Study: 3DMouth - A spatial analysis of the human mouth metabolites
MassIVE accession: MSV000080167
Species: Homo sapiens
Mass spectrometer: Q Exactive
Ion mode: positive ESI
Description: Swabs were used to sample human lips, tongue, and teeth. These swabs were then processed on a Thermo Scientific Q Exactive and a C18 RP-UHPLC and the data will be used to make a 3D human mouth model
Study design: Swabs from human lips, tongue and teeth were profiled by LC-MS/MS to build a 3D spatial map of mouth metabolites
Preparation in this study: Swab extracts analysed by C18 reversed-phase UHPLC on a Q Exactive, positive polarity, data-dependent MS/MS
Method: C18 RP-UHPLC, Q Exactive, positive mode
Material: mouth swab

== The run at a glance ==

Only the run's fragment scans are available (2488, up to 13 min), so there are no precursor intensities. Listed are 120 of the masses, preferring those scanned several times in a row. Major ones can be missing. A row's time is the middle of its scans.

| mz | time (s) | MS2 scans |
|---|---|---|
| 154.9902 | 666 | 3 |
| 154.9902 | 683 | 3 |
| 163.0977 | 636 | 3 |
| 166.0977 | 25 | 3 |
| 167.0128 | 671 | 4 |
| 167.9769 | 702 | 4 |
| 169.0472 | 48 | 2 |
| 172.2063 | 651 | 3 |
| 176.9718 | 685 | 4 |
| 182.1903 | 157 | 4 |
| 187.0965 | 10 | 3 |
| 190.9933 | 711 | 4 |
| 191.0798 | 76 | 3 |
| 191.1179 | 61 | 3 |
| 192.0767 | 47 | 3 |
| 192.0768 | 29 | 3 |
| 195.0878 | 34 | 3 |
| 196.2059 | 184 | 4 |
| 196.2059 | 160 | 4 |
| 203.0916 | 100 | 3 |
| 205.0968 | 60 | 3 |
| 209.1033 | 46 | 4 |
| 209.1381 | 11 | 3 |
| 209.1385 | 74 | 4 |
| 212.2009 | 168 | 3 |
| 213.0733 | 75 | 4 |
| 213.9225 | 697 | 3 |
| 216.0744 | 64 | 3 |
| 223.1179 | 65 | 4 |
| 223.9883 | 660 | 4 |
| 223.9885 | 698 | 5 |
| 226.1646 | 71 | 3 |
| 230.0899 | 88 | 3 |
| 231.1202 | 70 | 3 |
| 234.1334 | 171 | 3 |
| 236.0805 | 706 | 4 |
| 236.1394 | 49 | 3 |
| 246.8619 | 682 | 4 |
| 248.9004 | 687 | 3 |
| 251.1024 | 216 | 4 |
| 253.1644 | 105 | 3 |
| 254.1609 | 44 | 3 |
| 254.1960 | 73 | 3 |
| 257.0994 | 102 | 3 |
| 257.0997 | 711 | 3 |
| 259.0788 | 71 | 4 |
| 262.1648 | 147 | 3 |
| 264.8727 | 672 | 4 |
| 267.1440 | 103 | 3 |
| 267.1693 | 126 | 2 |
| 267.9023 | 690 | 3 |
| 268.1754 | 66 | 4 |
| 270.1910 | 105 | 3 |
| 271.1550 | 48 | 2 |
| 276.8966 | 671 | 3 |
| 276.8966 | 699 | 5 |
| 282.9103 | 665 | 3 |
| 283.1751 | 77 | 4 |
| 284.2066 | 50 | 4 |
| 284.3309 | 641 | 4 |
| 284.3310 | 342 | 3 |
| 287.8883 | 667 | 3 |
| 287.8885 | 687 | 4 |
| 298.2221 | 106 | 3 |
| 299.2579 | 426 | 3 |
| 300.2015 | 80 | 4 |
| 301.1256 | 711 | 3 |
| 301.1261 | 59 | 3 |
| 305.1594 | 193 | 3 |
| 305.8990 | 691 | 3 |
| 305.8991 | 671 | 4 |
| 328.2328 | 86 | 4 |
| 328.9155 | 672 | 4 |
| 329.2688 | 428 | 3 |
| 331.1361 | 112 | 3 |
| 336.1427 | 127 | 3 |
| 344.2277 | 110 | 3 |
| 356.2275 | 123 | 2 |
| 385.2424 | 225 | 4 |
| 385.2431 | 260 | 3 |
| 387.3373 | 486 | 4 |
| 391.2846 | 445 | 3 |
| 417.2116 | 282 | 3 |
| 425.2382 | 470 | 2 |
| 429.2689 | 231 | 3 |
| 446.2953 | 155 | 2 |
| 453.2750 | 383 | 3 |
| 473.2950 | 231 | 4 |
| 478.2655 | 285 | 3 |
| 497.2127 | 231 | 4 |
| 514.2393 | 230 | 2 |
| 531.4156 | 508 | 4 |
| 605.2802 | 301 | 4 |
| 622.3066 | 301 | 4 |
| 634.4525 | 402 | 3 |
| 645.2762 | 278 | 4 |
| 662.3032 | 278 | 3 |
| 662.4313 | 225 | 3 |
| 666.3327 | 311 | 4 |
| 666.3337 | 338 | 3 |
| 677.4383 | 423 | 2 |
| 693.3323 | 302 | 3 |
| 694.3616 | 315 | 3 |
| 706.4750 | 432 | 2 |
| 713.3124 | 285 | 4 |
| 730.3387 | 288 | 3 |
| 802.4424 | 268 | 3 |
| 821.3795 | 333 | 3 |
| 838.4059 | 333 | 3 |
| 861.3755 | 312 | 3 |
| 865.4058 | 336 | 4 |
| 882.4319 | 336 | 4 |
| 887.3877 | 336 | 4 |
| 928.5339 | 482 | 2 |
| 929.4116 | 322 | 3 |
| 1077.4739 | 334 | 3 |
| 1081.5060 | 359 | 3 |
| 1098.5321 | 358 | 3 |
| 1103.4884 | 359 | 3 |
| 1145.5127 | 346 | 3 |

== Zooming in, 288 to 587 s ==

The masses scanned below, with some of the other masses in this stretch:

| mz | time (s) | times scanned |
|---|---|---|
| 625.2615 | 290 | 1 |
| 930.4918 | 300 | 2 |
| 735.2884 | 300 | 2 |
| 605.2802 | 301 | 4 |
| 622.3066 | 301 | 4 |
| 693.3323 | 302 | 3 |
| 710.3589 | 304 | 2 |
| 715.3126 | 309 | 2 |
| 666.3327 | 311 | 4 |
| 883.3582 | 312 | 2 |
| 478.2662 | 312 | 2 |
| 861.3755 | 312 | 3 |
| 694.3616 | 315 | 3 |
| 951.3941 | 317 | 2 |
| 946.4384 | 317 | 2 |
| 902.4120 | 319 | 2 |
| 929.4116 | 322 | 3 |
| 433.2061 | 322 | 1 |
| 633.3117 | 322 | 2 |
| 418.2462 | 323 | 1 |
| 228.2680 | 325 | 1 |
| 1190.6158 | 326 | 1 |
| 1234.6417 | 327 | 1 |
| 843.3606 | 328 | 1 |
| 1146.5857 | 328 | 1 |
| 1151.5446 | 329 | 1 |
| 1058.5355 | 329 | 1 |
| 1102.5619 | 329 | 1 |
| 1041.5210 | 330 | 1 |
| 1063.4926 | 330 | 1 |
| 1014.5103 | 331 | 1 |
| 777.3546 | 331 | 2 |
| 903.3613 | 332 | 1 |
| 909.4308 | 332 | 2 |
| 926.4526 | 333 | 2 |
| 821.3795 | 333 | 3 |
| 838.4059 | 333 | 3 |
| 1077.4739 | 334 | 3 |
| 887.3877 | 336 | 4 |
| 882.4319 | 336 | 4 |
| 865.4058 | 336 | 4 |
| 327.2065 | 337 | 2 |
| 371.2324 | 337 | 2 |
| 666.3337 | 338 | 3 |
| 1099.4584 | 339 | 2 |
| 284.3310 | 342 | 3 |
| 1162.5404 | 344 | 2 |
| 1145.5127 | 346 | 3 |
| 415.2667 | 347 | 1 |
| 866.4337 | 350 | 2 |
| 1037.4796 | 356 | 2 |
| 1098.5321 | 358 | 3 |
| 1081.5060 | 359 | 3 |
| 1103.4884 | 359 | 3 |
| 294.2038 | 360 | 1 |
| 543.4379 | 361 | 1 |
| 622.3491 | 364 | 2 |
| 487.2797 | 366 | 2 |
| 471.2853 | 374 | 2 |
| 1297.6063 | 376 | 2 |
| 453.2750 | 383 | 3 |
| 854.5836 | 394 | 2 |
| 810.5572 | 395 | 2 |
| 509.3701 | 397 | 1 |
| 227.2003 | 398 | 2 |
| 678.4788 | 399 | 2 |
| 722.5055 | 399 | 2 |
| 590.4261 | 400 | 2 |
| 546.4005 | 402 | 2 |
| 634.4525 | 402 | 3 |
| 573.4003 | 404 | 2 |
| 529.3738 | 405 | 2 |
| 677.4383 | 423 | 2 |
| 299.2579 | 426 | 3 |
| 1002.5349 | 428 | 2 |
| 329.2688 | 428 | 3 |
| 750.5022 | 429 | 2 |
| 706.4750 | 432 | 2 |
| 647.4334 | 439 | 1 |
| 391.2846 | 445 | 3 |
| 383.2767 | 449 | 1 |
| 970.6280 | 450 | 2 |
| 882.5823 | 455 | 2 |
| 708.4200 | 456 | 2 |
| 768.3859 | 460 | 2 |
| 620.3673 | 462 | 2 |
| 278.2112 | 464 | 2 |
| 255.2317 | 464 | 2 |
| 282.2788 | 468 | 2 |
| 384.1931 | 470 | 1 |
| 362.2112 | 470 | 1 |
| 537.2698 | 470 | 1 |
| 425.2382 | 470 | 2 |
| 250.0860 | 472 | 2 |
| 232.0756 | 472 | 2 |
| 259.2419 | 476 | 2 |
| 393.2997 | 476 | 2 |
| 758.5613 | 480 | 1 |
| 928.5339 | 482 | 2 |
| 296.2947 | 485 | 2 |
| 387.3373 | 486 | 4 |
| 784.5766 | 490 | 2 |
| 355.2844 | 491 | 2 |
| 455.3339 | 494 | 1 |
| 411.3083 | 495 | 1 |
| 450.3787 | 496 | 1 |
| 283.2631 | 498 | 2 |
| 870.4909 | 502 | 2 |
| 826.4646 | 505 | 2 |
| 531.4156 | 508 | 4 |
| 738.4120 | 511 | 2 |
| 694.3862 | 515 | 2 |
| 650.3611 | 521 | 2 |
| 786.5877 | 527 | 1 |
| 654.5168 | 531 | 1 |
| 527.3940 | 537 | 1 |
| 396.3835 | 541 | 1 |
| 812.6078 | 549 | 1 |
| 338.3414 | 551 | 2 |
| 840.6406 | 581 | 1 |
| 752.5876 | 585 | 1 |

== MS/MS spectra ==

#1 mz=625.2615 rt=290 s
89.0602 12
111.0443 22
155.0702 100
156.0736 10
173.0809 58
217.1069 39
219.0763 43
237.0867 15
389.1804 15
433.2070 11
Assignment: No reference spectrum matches. No formula scored well. By mass alone: 111.0443 C6H7O2+, 89.0602 C4H9O2+.

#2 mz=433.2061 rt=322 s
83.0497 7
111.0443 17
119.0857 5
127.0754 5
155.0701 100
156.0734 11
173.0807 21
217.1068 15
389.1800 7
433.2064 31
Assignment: Tentatively 1,4,7,14,17,20-hexaoxacyclohexacosane-8,13,21,26-tetrone, O=C1CCCCC(=O)OCCOCCOC(=O)CCCCC(=O)OCCOCCO1 (C20H32O10, [M+H]+). (p = 0.67). Class: Carboxylic acids and derivatives.
Peak formulas, by exact mass: 433.2064 C20H33O10+ (precursor) | 389.1800 C18H29O9+ loss of C2H4O | 217.1068 C10H17O5+ | 173.0807 C8H13O4+ | 127.0754 C7H11O2+ | 119.0857 C9H11+ | 111.0443 C6H7O2+ | 83.0497 C5H7O+
Structure candidates for C20H32O10 [M+H]+, most likely first: 1,4,7,14,17,20-hexaoxacyclohexacosane-8,13,21,26-tetrone, O=C1CCCCC(=O)OCCOCCOC(=O)CCCCC(=O)OCCOCCO1 0.67 | other 0.33

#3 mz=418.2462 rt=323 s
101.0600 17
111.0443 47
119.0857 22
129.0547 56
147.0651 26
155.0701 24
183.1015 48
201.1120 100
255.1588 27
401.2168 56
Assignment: Probably not a sample metabolite as such: magnesium adduct ion, MgC17H38N4O4S+. (p = 0.56)

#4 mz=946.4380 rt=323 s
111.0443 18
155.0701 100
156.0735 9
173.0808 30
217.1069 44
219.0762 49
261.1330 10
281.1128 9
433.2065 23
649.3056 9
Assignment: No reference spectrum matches. No formula scored well. By mass alone: 111.0443 C6H7O2+.

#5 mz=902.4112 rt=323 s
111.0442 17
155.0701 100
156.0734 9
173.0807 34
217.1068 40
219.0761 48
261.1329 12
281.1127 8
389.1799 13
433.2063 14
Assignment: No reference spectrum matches. No formula scored well. By mass alone: 111.0442 C6H7O2+.

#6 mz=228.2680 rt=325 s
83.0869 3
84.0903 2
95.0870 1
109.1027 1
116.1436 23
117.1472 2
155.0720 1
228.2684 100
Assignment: Ion formula C15H34N+; adduct and structure open. (p = 0.98). Class: Organonitrogen compounds. This scan alone may not settle the call.
Peak formulas, by exact mass: 228.2684 C15H34N+ (precursor) | 116.1436 C7H18N+

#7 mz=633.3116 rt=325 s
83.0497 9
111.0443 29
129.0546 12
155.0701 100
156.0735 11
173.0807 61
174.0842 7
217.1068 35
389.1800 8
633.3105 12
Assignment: Best ion formula, uncertain: C30H49O14+. (p = 0.69).
Peak formulas, by exact mass: 633.3105 C30H49O14+ (precursor) | 389.1800 C18H29O9+ | 217.1068 C10H17O5+ | 173.0807 C8H13O4+ | 129.0546 C6H9O3+ | 111.0443 C6H7O2+ | 83.0497 C5H7O+

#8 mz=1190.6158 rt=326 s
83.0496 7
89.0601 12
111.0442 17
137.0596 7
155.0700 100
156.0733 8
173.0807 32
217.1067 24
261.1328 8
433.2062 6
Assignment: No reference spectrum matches. No formula scored well. By mass alone: 111.0442 C6H7O2+, 89.0601 C4H9O2+, 83.0496 C5H7O+.

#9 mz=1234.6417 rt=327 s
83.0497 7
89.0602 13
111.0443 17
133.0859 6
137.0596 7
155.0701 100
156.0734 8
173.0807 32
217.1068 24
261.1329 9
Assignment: Best ion formula, uncertain: C56H100NO28+. This ion alone may not settle the call. (p = 0.71).
Peak formulas, by exact mass: 261.1329 C12H21O6+ | 217.1068 C10H17O5+ | 173.0807 C8H13O4+ | 137.0596 C8H9O2+ | 111.0443 C6H7O2+ | 89.0602 C4H9O2+ | 83.0497 C5H7O+

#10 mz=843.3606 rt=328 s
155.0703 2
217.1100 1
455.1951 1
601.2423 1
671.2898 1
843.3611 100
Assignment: Ion C38H60NaO19+, likely [M+Na]+ of C38H60O19; structure open. This ion alone may not settle the call. (p = 0.83)

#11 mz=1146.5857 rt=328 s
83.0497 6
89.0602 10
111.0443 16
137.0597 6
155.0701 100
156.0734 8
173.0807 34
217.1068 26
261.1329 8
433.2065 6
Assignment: Ion C52H92NO26+, likely [2M+NH4]+ of C26H44O13; structure open. This ion alone may not settle the call. (p = 0.73).
Peak formulas, by exact mass: 433.2065 C20H33O10+ | 261.1329 C12H21O6+ | 217.1068 C10H17O5+ | 173.0807 C8H13O4+ | 137.0597 C8H9O2+ | 111.0443 C6H7O2+ | 89.0602 C4H9O2+ | 83.0497 C5H7O+

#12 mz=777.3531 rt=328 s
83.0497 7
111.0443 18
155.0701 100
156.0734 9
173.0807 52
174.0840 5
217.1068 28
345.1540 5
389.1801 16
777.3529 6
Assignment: Ion C36H57O18+, likely [2M+H]+ of C18H28O9; structure open. (p = 0.78). Class: Carboxylic acids and derivatives. This ion alone may not settle the call.
Peak formulas, by exact mass: 777.3529 C36H57O18+ (precursor) | 389.1801 C18H29O9+ | 345.1540 C16H25O8+ | 217.1068 C10H17O5+ | 173.0807 C8H13O4+ | 111.0443 C6H7O2+ | 83.0497 C5H7O+

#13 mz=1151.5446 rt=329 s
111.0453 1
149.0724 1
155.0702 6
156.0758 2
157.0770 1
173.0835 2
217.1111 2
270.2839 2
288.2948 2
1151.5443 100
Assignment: Comes out with scan 11, and together they fit one molecule, C26H44O13, as [2M+NH4]+ there and [2M+Na]+ here. That would make the ion C52H88NaO26+.
Peak formulas, by exact mass: 1151.5443 C52H88NaO26+ (precursor) | 111.0453 C6H7O2+

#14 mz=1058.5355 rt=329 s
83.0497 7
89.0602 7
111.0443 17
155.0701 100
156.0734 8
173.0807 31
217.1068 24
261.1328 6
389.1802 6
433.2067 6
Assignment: Best ion formula, uncertain: C48H84NO24+. (p = 0.53).
Peak formulas, by exact mass: 433.2067 C20H33O10+ | 389.1802 C18H29O9+ | 261.1328 C12H21O6+ | 217.1068 C10H17O5+ | 173.0807 C8H13O4+ | 111.0443 C6H7O2+ | 89.0602 C4H9O2+ | 83.0497 C5H7O+

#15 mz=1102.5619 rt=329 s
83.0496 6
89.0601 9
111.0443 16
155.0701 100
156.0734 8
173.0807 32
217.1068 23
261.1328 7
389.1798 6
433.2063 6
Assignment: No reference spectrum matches. No formula scored well. By mass alone: 111.0443 C6H7O2+, 89.0601 C4H9O2+, 83.0496 C5H7O+.

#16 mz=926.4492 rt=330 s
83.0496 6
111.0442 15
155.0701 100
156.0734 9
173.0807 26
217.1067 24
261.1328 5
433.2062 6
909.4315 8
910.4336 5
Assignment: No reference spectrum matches. No formula scored well. By mass alone: 111.0442 C6H7O2+, 83.0496 C5H7O+.

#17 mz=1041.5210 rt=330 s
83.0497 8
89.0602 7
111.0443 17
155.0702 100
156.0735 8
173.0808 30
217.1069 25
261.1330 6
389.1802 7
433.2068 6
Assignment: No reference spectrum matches. No formula scored well. By mass alone: 111.0443 C6H7O2+, 89.0602 C4H9O2+, 83.0497 C5H7O+.

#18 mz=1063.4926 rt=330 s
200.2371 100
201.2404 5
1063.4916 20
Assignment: Best ion formula, uncertain: C48H80NaO24+. This ion alone may not settle the call. Some main peaks are unassigned, so the spectrum may be mixed.

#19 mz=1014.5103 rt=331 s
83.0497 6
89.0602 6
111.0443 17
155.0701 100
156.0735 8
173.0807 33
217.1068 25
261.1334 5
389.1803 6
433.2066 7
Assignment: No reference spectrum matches. No formula scored well. By mass alone: 111.0443 C6H7O2+, 89.0602 C4H9O2+, 83.0497 C5H7O+.

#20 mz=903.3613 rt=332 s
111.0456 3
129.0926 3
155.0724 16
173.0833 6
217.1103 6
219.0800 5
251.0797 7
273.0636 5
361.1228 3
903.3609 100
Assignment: Best ion formula, uncertain: C40H64KO20+. This ion alone may not settle the call.

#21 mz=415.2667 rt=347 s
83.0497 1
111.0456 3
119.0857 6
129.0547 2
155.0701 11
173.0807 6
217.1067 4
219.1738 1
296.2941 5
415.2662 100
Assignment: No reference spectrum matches. No formula scored well. By mass alone: 119.0857 C9H11+, 83.0497 C5H7O+.

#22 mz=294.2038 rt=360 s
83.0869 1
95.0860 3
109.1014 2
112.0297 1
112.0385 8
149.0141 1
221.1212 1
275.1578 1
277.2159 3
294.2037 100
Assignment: Ion formula C15H29NNaO3+; adduct and structure open. This ion alone may not settle the call.

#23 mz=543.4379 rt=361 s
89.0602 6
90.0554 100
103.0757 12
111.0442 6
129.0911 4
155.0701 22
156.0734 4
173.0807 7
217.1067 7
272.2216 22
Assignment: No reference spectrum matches. Formula candidates: C30H59N2O6+, score 0.15. By mass alone: 111.0442 C6H7O2+, 103.0757 C5H11O2+, 90.0554 C3H8NO2+, 89.0602 C4H9O2+.

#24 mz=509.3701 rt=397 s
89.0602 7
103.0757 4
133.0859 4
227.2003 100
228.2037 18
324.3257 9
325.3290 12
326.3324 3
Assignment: [M+H]+ of C26H52O9; a weak lead is CCCCCCCCCCCC(=O)OCCOCCOCCOCCOCCOCCOCCO or something close to it. (p = 0.57).
Peak formulas, by exact mass: 227.2003 C14H27O2+ | 89.0602 C4H9O2+

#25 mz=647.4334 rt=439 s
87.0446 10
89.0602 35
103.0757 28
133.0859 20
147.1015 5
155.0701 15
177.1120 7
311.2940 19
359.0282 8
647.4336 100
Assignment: [M+Na]+ of C32H64O11; a weak lead is CCCCCCCCCCCCCC(=O)OCCOCCOCCOCCOCCOCCOCCOCCOCCO or something close to it. This ion alone may not settle the call. (p = 0.56).
Peak formulas, by exact mass: 647.4336 C32H64NaO11+ (precursor) | 311.2940 C20H39O2+ | 177.1120 C8H17O4+ | 147.1015 C7H15O3+ | 103.0757 C5H11O2+ | 89.0602 C4H9O2+ | 87.0446 C4H7O2+

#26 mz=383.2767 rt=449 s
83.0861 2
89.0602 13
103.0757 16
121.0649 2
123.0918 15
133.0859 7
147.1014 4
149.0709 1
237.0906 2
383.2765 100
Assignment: [M+Na]+ of C20H40O5; probably 2-[2-(2-hydroxyethoxy)ethoxy]ethyl tetradecanoate, CCCCCCCCCCCCCC(=O)OCCOCCOCCO or a near isomer. (p = 0.70). Class: Fatty Acyls. This ion alone may not settle the call.
Peak formulas, by exact mass: 383.2765 C20H40NaO5+ (precursor) | 147.1014 C7H15O3+ | 121.0649 C8H9O+ | 103.0757 C5H11O2+ | 83.0861 C6H11+

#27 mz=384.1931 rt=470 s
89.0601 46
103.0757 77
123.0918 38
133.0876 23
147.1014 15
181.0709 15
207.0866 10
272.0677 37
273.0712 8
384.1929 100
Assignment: Likely Octocrylene, CCCCC(CC)COC(=O)C(C#N)=C(c1ccccc1)c1ccccc1 (C24H27NO2, [M+Na]+). (p = 0.88). Class: Benzene and substituted derivatives. This ion alone may not settle the call.
Peak formulas, by exact mass: 384.1929 C24H27NNaO2+ (precursor) | 272.0677 C16H11NNaO2+ | 103.0757 C5H11O2+

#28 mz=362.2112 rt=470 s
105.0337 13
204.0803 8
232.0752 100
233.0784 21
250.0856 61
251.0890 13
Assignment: Elutes with scan 27, and the two masses fit one molecule, C24H27NO2, as [M+Na]+ there and [M+H]+ here. The ion is then C24H28NO2+.

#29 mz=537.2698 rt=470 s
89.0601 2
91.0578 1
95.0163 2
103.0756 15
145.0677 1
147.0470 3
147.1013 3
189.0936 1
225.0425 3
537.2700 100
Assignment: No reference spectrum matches. No formula scored well. By mass alone: 103.0756 C5H11O2+, 89.0601 C4H9O2+.

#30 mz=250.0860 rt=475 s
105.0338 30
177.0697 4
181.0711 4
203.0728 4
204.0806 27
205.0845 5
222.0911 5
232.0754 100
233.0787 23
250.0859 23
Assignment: Ion formula C16H12NO2+; adduct and structure open. (p = 1.00).
Peak formulas, by exact mass: 250.0859 C16H12NO2+ (precursor) | 232.0754 C16H10NO+ loss of H2O | 222.0911 C15H12NO+ loss of CO | 204.0806 C15H10N+ loss of CH2O2 | 105.0338 C7H5O+

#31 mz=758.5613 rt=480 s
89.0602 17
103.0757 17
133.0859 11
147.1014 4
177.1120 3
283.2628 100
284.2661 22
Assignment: Ion C38H80NO13+, likely [M+NH4]+ of C38H76O13; structure open. (p = 0.97).
Peak formulas, by exact mass: 283.2628 C18H35O2+ | 103.0757 C5H11O2+ | 89.0602 C4H9O2+

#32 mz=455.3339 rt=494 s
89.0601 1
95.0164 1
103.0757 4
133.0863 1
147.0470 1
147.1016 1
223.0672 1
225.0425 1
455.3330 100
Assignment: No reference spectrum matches. No formula scored well. By mass alone: 103.0757 C5H11O2+, 89.0601 C4H9O2+. Possible markers: 89.0601 (polyethylene glycol unit).

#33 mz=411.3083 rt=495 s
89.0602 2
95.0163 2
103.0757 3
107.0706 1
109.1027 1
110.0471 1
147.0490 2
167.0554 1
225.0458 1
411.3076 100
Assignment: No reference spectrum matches. No formula scored well. By mass alone: 107.0706 C4H11O3+, 103.0757 C5H11O2+, 89.0602 C4H9O2+. Possible markers: 89.0602 (polyethylene glycol unit).

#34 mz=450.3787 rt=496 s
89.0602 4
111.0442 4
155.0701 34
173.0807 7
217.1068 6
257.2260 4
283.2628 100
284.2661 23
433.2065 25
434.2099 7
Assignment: Best ion formula, uncertain: C24H52NO6+. Some main peaks are unassigned, so the spectrum may be mixed.

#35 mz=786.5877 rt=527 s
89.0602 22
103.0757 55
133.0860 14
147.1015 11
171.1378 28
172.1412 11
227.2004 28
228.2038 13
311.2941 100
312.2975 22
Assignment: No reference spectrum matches. No formula scored well. By mass alone: 103.0757 C5H11O2+, 89.0602 C4H9O2+. Possible markers: 89.0602 (polyethylene glycol unit).

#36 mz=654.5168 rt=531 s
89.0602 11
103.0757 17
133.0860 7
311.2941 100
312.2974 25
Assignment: [M+NH4]+ of C34H68O10; probably CCCCCCCCCCCCCCCCCC(=O)OCCOCCOCCOCCOCCOCCOCCOCCO or a near isomer. (p = 0.73). Class: Fatty Acyls.
Peak formulas, by exact mass: 311.2941 C20H39O2+ | 103.0757 C5H11O2+

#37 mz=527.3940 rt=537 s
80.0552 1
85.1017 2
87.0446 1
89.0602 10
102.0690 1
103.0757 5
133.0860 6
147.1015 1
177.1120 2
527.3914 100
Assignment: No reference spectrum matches. Formula candidates: C30H55O7+, score 0.74. If right, neutral C30H54O7, [M+H]+. Under C30H55O7+: peaks explained: 147.1015 C7H15O3+, 103.0757 C5H11O2+, 87.0446 C4H7O2+, 85.1017 C6H13+.

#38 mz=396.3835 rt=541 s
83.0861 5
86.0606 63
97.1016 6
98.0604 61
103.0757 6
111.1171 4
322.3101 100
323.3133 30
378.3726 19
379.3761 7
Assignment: Ion C25H50NO2+, likely [M+H]+ of C25H49NO2; structure open. (p = 0.80). Class: Pyrrolidines.
Peak formulas, by exact mass: 378.3726 C25H48NO+ loss of H2O | 322.3101 C21H40NO+ loss of C4H10O | 111.1171 C8H15+ | 103.0757 C5H11O2+ | 98.0604 C5H8NO+ | 97.1016 C7H13+ | 86.0606 C4H8NO+ | 83.0861 C6H11+

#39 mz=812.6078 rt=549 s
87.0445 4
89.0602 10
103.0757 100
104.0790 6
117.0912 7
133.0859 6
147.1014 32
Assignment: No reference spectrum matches. No formula scored well. By mass alone: 117.0912 C6H13O2+, 103.0757 C5H11O2+, 89.0602 C4H9O2+.

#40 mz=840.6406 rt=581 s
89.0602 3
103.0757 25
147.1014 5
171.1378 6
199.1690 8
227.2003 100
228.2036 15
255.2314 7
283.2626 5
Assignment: [M+NH4]+ of C44H86O13; a weak lead is CCCCCCCCCCCC(=O)OCCOCCOCCOCCOCCOCCOCCOCCOCCOCCOC(=O)CCCCCCCCCCC or something close to it. (p = 0.51).
Peak formulas, by exact mass: 227.2003 C14H27O2+ | 199.1690 C12H23O2+ | 171.1378 C10H19O2+ | 147.1014 C7H15O3+ | 103.0757 C5H11O2+
Structure candidates for C44H86O13 [M+NH4]+, most likely first: CCCCCCCCCCCC(=O)OCCOCCOCCOCCOCCOCCOCCOCCOCCOCCOC(=O)CCCCCCCCCCC 0.39 | CCCCCCCCCCCCCC(=O)OCCOCCOCCOCCOCCOCCOCCOCCOCCOCCOC(=O)CCCCCCCCC (in silico) 0.07 | other 0.54

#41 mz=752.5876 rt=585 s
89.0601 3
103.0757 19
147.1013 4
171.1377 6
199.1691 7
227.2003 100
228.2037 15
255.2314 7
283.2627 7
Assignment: [M+NH4]+ of C40H78O11; a weak lead is CCCCCCCCCCCC(=O)OCCOCCOCCOCCOCCOCCOCCOCCOC(=O)CCCCCCCCCCC or something close to it. (p = 0.50). Class: Glycerolipids.
Peak formulas, by exact mass: 283.2627 C18H35O2+ | 255.2314 C16H31O2+ | 227.2003 C14H27O2+ | 199.1691 C12H23O2+ | 171.1377 C10H19O2+ | 147.1013 C7H15O3+ | 103.0757 C5H11O2+

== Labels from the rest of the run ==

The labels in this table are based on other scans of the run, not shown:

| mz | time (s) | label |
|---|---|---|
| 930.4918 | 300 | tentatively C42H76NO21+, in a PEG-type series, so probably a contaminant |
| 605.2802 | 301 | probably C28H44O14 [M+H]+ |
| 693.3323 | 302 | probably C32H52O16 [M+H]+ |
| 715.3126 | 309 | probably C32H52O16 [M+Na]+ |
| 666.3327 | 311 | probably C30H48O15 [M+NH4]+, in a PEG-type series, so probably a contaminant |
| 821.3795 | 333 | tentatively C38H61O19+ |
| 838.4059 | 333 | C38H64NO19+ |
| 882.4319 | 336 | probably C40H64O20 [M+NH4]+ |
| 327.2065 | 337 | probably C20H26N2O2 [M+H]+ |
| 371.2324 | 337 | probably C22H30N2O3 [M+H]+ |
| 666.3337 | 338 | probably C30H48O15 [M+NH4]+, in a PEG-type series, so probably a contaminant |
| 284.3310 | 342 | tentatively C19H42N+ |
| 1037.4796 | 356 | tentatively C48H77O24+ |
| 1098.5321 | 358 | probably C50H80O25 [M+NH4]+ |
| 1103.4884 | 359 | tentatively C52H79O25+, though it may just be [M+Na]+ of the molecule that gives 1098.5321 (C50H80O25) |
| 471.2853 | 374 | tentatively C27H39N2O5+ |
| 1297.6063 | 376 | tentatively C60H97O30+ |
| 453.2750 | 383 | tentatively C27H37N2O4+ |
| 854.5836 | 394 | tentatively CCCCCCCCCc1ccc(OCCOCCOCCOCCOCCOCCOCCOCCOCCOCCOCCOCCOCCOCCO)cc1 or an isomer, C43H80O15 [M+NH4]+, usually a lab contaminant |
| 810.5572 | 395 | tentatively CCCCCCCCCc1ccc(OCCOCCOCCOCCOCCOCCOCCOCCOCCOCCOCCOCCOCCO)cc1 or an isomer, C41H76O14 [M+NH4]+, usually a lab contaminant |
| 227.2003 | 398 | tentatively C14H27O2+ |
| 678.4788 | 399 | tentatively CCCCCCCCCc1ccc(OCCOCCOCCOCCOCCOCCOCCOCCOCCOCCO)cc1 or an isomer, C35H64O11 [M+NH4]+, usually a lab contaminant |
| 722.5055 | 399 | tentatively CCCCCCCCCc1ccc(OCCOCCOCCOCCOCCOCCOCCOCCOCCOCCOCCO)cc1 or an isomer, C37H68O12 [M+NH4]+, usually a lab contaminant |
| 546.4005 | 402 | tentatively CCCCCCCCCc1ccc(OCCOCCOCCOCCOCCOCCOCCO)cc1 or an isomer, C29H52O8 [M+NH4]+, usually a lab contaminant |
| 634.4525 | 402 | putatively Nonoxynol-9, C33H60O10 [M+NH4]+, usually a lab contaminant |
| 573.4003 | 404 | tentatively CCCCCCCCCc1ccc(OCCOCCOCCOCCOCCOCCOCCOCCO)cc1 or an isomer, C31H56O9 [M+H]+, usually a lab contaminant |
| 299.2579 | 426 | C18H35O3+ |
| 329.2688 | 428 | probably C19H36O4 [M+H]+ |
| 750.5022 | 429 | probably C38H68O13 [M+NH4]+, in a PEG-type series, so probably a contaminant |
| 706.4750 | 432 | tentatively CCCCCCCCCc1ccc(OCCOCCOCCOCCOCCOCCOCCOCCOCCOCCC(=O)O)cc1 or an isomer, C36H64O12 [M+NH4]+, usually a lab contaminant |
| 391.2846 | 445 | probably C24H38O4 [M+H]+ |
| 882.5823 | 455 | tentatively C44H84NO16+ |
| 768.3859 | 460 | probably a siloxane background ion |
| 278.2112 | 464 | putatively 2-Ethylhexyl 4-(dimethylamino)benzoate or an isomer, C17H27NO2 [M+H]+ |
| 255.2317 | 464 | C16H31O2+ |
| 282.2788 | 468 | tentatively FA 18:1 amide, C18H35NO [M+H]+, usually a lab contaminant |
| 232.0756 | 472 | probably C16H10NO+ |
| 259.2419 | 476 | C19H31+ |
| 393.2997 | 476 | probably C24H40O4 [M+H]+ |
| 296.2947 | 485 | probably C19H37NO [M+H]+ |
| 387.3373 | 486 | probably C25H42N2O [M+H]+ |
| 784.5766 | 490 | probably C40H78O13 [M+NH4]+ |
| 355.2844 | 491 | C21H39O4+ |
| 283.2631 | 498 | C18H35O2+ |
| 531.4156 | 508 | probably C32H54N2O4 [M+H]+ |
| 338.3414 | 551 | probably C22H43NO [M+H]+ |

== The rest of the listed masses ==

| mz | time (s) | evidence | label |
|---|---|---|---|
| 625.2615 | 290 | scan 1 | unknown |
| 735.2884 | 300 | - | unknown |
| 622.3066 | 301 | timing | probably [M+NH4]+ of the molecule that gives 605.2802 (C28H44O14) |
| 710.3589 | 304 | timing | probably [M+NH4]+ of the molecule that gives 693.3323 (C32H52O16) |
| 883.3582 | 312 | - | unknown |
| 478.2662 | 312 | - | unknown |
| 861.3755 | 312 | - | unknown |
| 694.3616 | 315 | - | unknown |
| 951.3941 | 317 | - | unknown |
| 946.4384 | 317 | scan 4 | unknown |
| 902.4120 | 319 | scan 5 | unknown |
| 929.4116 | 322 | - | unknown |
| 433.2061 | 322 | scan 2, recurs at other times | tentatively 1,4,7,14,17,20-hexaoxacyclohexacosane-8,13,21,26-tetrone, C20H32O10 [M+H]+, usually a lab contaminant (perhaps background, or a peak's tail) |
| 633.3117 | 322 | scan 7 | tentatively C30H49O14+ |
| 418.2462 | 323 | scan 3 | probably a magnesium adduct ion |
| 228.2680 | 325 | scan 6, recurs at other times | probably C15H34N+ (perhaps background, or a peak's tail) |
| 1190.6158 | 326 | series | likely a PEG-type polymer or detergent, one of a series 44.026 Da apart in neutral mass |
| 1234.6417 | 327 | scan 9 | tentatively C56H100NO28+, in a PEG-type series, so probably a contaminant |
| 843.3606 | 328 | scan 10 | probably C38H60O19 [M+Na]+ |
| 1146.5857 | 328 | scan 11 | probably C26H44O13 [2M+NH4]+, in a PEG-type series, so probably a contaminant |
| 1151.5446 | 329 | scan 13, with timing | probably [2M+Na]+ of the molecule that gives 1146.5857 (C26H44O13), in a PEG-type series, so probably a contaminant |
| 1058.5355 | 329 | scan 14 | tentatively C48H84NO24+, in a PEG-type series, so probably a contaminant |
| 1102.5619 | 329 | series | likely a PEG-type polymer or detergent, one of a series 44.026 Da apart in neutral mass |
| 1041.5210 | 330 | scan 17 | unknown |
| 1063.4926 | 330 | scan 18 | tentatively C48H80NaO24+ (the spectrum may be mixed) |
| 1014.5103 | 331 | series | likely a PEG-type polymer or detergent, one of a series 44.026 Da apart in neutral mass |
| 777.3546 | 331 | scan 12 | probably C18H28O9 [2M+H]+ |
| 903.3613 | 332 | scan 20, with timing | probably [M+K]+ of the molecule that gives 882.4319 (C40H64O20) |
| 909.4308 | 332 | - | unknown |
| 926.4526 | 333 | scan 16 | unknown |
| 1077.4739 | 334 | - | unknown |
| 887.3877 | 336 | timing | probably [M+Na]+ of the molecule that gives 882.4319 (C40H64O20) |
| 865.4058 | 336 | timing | probably [M+H]+ of the molecule that gives 882.4319 (C40H64O20) |
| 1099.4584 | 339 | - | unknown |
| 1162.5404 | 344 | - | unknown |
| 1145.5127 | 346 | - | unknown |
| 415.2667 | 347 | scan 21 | unknown |
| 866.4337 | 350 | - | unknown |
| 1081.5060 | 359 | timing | probably [M+H]+ of the molecule that gives 1098.5321 (C50H80O25) |
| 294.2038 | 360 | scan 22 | probably C15H29NNaO3+ |
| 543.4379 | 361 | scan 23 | unknown |
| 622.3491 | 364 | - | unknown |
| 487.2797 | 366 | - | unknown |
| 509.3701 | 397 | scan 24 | tentatively CCCCCCCCCCCC(=O)OCCOCCOCCOCCOCCOCCOCCO or an isomer, C26H52O9 [M+H]+, usually a lab contaminant |
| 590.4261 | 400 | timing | probably [M+NH4]+ of the molecule that gives 573.4003 (tentatively CCCCCCCCCc1ccc(OCCOCCOCCOCCOCCOCCOCCOCCO)cc1 or an isomer), usually a lab contaminant |
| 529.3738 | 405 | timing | probably [M+H]+ of the molecule that gives 546.4005 (tentatively CCCCCCCCCc1ccc(OCCOCCOCCOCCOCCOCCOCCO)cc1 or an isomer), usually a lab contaminant |
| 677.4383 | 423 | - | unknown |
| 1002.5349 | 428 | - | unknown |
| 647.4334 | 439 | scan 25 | tentatively CCCCCCCCCCCCCC(=O)OCCOCCOCCOCCOCCOCCOCCOCCOCCO or an isomer, C32H64O11 [M+Na]+, usually a lab contaminant |
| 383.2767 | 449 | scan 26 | likely 2-[2-(2-hydroxyethoxy)ethoxy]ethyl tetradecanoate or an isomer, C20H40O5 [M+Na]+, usually a lab contaminant |
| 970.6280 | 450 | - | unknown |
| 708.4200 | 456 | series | likely a PEG-type polymer or detergent, one of a series 44.026 Da apart in neutral mass |
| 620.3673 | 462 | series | likely a PEG-type polymer or detergent, one of a series 44.026 Da apart in neutral mass |
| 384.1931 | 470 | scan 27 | likely Octocrylene, C24H27NO2 [M+Na]+, usually a lab contaminant |
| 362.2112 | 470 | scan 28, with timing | probably [M+H]+ of the molecule that gives 384.1931 (likely Octocrylene), usually a lab contaminant |
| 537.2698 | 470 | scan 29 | unknown |
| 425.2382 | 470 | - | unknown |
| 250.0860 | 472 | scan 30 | C16H12NO2+ |
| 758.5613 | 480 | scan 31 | probably C38H76O13 [M+NH4]+ |
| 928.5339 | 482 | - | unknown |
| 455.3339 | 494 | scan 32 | unknown |
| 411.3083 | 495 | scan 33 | unknown |
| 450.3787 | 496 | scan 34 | tentatively C24H52NO6+ (the spectrum may be mixed) |
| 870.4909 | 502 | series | likely a PEG-type polymer or detergent, one of a series 44.026 Da apart in neutral mass |
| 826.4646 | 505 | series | likely a PEG-type polymer or detergent, one of a series 44.026 Da apart in neutral mass |
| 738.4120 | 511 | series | likely a PEG-type polymer or detergent, one of a series 44.026 Da apart in neutral mass |
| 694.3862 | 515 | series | likely a PEG-type polymer or detergent, one of a series 44.026 Da apart in neutral mass |
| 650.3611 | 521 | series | likely a PEG-type polymer or detergent, one of a series 44.026 Da apart in neutral mass |
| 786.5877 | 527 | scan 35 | unknown |
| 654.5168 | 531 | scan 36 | likely CCCCCCCCCCCCCCCCCC(=O)OCCOCCOCCOCCOCCOCCOCCOCCO or an isomer, C34H68O10 [M+NH4]+, usually a lab contaminant |
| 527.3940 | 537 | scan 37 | unknown |
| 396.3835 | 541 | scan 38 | probably C25H49NO2 [M+H]+ |
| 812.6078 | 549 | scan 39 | unknown |
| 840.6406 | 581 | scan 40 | tentatively CCCCCCCCCCCC(=O)OCCOCCOCCOCCOCCOCCOCCOCCOCCOCCOC(=O)CCCCCCCCCCC or an isomer, C44H86O13 [M+NH4]+, usually a lab contaminant |
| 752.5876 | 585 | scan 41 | tentatively CCCCCCCCCCCC(=O)OCCOCCOCCOCCOCCOCCOCCOCCOC(=O)CCCCCCCCCCC or an isomer, C40H78O11 [M+NH4]+, usually a lab contaminant |

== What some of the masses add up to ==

- At 301 s, 2 masses probably come from one molecule, C28H44O14: 605.2802 [M+H]+ and 622.3066 [M+NH4]+.
- At 302 s, 2 masses probably come from one molecule, C32H52O16: 693.3323 [M+H]+ and 710.3589 [M+NH4]+.
- At 328 s, 2 masses probably come from one molecule, C26H44O13, in a PEG-type series, so probably a contaminant: 1146.5857 [2M+NH4]+ and 1151.5446 [2M+Na]+.
- At 336 s, 4 masses probably come from one molecule, C40H64O20: 882.4319 [M+NH4]+, 865.4058 [M+H]+, 887.3877 [M+Na]+ and 903.3613 [M+K]+.
- At 358 s, 2 masses probably come from one molecule, C50H80O25: 1098.5321 [M+NH4]+ and 1081.5060 [M+H]+.
- At 402 s, 2 masses probably come from one molecule, tentatively CCCCCCCCCc1ccc(OCCOCCOCCOCCOCCOCCOCCO)cc1 or an isomer (C29H52O8), usually a lab contaminant: 546.4005 [M+NH4]+ and 529.3738 [M+H]+.
- At 404 s, 2 masses probably come from one molecule, tentatively CCCCCCCCCc1ccc(OCCOCCOCCOCCOCCOCCOCCOCCO)cc1 or an isomer (C31H56O9), usually a lab contaminant: 573.4003 [M+H]+ and 590.4261 [M+NH4]+.
- At 470 s, 2 masses probably come from one molecule, likely Octocrylene (C24H27NO2), usually a lab contaminant: 384.1931 [M+Na]+ and 362.2112 [M+H]+.